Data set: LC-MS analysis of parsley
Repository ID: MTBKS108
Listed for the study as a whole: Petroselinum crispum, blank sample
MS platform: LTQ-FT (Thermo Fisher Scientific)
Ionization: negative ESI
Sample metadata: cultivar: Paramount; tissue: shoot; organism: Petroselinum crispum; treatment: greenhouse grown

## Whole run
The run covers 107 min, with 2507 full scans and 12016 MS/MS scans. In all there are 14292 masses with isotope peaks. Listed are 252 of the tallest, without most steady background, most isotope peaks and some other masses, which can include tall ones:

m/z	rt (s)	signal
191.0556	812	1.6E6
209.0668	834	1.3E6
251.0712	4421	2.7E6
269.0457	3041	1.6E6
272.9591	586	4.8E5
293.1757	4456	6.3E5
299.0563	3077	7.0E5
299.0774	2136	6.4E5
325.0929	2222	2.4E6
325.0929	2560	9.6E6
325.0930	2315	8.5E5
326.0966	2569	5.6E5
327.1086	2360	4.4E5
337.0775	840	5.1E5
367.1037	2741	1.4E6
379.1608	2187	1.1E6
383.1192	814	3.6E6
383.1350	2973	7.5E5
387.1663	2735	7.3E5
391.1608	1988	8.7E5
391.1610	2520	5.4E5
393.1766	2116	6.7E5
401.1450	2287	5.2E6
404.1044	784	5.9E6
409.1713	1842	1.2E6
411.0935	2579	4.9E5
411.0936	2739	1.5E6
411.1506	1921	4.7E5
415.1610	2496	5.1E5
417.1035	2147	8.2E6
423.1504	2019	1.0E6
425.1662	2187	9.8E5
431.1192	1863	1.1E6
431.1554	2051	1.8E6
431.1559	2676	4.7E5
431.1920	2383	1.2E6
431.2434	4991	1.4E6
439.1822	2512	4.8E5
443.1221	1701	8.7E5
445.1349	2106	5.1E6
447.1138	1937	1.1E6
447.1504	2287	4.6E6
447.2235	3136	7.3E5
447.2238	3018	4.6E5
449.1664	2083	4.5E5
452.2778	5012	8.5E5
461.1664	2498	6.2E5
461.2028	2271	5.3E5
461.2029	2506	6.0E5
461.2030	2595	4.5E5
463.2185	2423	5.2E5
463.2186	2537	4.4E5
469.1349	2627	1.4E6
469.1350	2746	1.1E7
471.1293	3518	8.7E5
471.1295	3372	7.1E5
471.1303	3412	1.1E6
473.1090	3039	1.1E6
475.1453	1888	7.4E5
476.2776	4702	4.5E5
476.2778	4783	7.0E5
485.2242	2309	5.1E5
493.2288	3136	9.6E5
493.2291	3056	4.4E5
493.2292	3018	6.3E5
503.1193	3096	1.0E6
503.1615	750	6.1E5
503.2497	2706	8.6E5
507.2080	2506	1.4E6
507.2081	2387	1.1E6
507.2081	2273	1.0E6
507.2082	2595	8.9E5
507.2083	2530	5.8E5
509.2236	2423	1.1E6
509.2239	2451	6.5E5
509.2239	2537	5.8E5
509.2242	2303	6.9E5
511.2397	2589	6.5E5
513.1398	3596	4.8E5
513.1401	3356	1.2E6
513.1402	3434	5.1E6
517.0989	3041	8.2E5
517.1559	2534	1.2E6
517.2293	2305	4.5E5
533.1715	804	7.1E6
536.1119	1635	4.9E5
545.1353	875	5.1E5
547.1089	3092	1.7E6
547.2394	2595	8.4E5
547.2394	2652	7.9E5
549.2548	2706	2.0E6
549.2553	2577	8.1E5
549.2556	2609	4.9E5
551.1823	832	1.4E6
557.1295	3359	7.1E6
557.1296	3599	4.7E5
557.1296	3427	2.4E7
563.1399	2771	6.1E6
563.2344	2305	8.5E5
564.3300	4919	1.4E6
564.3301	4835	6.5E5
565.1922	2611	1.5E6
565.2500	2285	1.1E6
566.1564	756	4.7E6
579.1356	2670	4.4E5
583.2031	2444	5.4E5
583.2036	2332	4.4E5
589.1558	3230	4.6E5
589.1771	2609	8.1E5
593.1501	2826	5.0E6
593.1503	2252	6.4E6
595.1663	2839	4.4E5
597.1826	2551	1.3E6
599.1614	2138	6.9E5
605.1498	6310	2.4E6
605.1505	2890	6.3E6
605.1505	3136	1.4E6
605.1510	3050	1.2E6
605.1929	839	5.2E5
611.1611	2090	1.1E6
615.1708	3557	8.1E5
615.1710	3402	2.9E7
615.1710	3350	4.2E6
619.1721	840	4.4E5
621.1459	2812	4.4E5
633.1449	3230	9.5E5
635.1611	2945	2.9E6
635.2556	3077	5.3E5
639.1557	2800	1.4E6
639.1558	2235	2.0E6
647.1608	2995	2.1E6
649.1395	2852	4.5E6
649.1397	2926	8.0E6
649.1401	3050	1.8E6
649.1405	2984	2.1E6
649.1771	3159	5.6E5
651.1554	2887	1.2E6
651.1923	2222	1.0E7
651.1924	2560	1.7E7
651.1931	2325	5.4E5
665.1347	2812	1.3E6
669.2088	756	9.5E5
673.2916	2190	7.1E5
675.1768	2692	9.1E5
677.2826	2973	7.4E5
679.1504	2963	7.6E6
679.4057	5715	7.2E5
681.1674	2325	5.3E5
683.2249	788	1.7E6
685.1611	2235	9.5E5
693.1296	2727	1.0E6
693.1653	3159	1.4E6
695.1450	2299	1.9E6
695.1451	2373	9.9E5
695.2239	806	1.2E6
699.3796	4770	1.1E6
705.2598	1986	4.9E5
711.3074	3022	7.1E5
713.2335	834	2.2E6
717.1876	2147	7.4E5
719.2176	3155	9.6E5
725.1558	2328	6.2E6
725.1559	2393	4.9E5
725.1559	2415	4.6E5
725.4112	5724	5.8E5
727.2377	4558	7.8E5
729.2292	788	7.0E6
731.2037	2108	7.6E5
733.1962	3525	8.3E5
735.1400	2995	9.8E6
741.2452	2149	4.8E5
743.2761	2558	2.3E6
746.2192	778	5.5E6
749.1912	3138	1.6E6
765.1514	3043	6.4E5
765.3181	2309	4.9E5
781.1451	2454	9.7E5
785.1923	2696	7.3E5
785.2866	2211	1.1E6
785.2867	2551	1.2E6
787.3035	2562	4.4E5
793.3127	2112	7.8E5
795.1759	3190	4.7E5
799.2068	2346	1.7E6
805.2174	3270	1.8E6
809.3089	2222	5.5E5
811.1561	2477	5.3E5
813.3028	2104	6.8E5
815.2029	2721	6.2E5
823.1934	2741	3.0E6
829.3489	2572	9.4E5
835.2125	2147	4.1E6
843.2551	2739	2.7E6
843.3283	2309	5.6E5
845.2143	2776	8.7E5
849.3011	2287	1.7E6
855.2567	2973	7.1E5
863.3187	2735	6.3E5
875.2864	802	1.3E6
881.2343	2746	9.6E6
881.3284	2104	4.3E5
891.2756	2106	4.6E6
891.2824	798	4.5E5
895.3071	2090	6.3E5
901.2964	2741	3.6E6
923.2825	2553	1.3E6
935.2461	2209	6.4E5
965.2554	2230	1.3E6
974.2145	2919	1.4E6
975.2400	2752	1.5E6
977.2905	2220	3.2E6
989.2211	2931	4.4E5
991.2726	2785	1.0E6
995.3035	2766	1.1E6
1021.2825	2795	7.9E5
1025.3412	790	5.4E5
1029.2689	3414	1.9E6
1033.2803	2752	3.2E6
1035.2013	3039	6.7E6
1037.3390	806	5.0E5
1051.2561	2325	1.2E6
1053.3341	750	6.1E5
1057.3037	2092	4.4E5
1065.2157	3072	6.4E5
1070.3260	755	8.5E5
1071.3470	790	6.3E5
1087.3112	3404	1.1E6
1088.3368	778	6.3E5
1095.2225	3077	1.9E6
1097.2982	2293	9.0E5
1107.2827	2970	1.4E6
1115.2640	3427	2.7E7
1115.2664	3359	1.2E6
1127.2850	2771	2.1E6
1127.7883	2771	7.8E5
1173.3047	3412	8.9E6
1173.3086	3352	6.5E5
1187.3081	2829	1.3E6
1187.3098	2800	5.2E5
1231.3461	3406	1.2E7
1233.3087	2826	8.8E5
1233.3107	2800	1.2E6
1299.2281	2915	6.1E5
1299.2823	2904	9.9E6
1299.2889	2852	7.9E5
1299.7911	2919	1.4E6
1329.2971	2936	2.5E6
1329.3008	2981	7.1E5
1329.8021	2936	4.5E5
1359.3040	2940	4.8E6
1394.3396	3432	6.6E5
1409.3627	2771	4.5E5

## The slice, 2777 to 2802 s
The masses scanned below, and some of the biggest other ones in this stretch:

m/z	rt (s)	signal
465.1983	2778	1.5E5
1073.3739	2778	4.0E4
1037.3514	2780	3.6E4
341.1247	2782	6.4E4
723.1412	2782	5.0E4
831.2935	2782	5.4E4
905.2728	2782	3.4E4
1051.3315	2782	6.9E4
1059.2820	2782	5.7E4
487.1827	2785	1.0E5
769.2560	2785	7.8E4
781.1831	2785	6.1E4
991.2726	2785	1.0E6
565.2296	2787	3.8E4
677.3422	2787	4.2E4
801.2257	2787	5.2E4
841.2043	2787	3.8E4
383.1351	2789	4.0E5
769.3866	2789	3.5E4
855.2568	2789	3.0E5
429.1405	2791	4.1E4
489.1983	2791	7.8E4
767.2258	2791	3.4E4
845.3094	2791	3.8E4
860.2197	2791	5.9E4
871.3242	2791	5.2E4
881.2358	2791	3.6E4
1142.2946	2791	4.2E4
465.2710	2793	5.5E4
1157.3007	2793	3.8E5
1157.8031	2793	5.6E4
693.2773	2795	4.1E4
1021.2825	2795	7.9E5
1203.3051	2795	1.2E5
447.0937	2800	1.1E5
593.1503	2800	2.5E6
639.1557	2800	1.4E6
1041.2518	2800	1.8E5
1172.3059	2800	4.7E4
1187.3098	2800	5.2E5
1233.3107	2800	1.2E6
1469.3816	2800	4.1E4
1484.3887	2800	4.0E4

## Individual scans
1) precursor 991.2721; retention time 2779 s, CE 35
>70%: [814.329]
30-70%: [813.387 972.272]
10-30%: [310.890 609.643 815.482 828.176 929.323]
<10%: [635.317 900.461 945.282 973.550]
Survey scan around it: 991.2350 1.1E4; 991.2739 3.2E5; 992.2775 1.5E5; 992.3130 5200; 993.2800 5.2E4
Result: Ion formula probably C45H51O25-. This scan alone may not settle the call. Some main peaks are unassigned, so the spectrum may be mixed.

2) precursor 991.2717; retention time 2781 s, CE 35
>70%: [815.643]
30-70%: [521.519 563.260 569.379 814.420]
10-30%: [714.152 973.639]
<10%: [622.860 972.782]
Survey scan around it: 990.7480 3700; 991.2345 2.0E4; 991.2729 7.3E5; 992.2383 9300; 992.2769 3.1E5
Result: Ion formula probably C45H51O25-. Some main peaks are unassigned, so the spectrum may be mixed.

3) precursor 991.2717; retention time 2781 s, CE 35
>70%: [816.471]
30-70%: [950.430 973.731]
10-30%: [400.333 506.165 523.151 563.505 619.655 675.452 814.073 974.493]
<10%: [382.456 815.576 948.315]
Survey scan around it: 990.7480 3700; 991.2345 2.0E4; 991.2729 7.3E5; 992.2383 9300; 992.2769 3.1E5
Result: Ion formula probably C45H51O25-. Some main peaks are unassigned, so the spectrum may be mixed.

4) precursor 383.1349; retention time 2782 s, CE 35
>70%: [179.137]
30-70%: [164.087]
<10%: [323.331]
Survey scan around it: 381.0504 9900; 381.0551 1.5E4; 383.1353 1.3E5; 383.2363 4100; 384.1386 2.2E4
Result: Ion formula probably C18H23O9-. This scan alone may not settle the call. Some main peaks are unassigned, so the spectrum may be mixed.

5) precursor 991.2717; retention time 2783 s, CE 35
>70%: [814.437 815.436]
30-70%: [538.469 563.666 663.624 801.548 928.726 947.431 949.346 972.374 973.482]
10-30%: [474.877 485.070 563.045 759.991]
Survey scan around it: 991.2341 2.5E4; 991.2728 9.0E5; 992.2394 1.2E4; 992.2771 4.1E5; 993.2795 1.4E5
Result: Ion formula probably C45H51O25-. Some main peaks are unassigned, so the spectrum may be mixed.

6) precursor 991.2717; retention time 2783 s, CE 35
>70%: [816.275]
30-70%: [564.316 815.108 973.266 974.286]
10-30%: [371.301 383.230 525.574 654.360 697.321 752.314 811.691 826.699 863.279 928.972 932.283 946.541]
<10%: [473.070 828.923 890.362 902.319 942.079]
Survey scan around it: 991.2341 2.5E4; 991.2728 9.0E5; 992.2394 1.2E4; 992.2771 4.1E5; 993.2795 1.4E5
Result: Ion formula probably C45H51O25-. This scan alone may not settle the call.

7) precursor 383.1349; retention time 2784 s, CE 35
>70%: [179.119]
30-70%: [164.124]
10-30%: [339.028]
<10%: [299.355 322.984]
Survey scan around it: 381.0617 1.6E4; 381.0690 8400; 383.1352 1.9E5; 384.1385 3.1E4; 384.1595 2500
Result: Ion formula probably C18H23O9-. This scan alone may not settle the call. Some main peaks are unassigned, so the spectrum may be mixed.

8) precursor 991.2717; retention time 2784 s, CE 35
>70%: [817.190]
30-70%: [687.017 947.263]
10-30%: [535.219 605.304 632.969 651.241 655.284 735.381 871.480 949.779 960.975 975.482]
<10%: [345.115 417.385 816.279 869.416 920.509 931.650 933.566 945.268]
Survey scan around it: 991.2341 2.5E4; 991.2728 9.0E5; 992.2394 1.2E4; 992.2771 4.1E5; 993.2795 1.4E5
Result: Ion formula probably C45H51O25-. This scan alone may not settle the call.

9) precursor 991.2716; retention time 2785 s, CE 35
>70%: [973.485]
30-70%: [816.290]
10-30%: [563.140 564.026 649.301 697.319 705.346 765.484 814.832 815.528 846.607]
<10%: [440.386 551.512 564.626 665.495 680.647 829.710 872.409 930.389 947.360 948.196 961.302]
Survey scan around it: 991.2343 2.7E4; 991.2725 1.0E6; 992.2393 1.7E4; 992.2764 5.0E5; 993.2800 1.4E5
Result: Ion formula probably C45H51O25-. Some main peaks are unassigned, so the spectrum may be mixed.

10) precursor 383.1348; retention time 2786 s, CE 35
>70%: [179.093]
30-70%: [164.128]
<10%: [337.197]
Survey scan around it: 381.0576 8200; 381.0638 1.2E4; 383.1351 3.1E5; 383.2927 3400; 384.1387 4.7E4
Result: Ion formula probably C18H23O9-. This scan alone may not settle the call. (p = 0.79).
Peak formulas, by exact mass: 179.093 = C7H15O5-

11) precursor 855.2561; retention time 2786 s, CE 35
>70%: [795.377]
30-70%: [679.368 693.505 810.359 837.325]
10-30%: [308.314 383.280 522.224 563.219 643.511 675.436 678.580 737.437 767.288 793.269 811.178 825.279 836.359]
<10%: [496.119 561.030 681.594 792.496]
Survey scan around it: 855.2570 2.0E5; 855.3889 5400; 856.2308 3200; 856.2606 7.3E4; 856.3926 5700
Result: Ion formula probably C38H47O22-. Some main peaks are unassigned, so the spectrum may be mixed.

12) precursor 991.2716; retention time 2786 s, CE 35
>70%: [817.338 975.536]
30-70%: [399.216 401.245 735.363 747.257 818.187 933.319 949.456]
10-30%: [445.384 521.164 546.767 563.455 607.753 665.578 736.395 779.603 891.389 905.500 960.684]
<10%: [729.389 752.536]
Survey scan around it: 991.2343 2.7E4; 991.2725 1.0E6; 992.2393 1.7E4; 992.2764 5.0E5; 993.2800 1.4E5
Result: Ion formula probably C45H51O25-. Some main peaks are unassigned, so the spectrum may be mixed.

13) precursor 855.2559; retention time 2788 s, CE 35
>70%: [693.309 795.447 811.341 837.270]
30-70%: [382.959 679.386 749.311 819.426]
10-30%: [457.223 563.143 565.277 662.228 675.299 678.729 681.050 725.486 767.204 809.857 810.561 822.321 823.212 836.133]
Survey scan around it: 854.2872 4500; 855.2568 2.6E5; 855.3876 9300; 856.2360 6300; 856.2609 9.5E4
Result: Ion formula probably C38H47O22-. Some main peaks are unassigned, so the spectrum may be mixed.

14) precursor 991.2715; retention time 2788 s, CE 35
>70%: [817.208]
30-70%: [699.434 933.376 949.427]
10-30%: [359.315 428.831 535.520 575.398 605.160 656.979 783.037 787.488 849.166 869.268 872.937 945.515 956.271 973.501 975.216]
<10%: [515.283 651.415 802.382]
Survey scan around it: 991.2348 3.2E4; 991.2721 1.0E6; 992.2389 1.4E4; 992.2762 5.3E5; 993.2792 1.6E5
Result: Ion formula probably C45H51O25-. Some main peaks are unassigned, so the spectrum may be mixed.

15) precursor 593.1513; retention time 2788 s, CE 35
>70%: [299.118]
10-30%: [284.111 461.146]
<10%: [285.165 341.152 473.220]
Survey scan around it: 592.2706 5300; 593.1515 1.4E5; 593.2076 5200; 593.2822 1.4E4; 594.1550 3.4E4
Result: Ion formula probably C27H29O15-. This scan alone may not settle the call. Some main peaks are unassigned, so the spectrum may be mixed.

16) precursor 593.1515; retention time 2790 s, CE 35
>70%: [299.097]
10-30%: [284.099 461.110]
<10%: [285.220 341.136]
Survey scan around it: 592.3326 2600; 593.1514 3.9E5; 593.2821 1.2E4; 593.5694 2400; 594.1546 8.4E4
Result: Ion formula probably C27H29O15-. This scan alone may not settle the call.

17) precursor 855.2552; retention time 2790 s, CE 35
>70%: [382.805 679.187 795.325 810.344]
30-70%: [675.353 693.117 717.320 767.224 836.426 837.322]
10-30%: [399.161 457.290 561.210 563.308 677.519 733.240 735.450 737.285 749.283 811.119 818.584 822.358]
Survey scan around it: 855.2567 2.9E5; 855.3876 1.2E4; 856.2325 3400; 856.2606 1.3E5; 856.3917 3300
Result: Ion formula probably C38H47O22-. Some main peaks are unassigned, so the spectrum may be mixed.

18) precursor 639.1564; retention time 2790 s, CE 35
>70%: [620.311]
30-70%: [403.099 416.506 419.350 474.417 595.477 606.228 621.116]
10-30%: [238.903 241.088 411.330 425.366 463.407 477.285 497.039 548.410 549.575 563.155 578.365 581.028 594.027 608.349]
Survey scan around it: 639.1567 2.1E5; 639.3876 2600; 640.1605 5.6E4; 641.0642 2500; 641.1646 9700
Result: Ion formula probably C28H31O17-. Some main peaks are unassigned, so the spectrum may be mixed.

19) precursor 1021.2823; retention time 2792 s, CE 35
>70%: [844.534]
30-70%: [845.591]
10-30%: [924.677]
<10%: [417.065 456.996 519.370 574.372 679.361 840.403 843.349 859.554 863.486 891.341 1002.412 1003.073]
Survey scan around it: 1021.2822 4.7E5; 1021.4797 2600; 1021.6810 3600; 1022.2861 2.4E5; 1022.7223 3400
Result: Ion formula probably C46H53O26-. This scan alone may not settle the call. Some main peaks are unassigned, so the spectrum may be mixed.

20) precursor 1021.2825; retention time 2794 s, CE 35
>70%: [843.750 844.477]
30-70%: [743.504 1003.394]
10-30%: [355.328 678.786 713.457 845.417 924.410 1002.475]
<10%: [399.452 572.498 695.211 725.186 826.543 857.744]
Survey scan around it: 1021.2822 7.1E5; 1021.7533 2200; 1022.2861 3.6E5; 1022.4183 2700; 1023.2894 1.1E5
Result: Ion formula probably C46H53O26-. This scan alone may not settle the call. Some main peaks are unassigned, so the spectrum may be mixed.

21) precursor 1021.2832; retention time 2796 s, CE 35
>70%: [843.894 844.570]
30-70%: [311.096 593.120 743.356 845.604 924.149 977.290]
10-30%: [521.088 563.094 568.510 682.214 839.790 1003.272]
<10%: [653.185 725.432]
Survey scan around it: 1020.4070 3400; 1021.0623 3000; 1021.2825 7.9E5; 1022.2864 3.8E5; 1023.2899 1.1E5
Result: Ion formula probably C46H53O26-. This scan alone may not settle the call. Some main peaks are unassigned, so the spectrum may be mixed.

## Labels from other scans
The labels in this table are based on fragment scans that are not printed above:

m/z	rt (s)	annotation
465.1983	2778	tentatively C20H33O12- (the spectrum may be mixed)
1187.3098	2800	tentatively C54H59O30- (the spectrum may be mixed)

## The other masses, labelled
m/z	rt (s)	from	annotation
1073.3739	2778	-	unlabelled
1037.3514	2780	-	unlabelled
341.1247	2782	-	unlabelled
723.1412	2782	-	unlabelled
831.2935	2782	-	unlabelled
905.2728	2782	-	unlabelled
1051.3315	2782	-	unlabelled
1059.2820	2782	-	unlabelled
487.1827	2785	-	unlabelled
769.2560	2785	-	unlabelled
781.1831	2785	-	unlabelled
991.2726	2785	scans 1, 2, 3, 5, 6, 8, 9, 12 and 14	tentatively C45H51O25- (the spectrum may be mixed)
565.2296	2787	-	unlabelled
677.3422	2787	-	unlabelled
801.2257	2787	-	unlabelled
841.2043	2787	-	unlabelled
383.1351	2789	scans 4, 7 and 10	tentatively C18H23O9- (the spectrum may be mixed)
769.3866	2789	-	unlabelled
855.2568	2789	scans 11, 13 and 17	tentatively C38H47O22- (the spectrum may be mixed)
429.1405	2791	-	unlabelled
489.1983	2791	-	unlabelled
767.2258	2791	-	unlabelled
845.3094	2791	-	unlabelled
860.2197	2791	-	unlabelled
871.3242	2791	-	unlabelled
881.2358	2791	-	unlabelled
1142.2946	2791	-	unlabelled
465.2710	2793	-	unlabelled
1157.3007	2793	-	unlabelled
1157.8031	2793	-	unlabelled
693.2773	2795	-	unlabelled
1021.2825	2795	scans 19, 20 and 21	tentatively C46H53O26- (the spectrum may be mixed)
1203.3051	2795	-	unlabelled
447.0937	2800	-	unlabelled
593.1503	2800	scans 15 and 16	tentatively C27H29O15- (the spectrum may be mixed)
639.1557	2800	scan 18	tentatively C28H31O17- (the spectrum may be mixed)
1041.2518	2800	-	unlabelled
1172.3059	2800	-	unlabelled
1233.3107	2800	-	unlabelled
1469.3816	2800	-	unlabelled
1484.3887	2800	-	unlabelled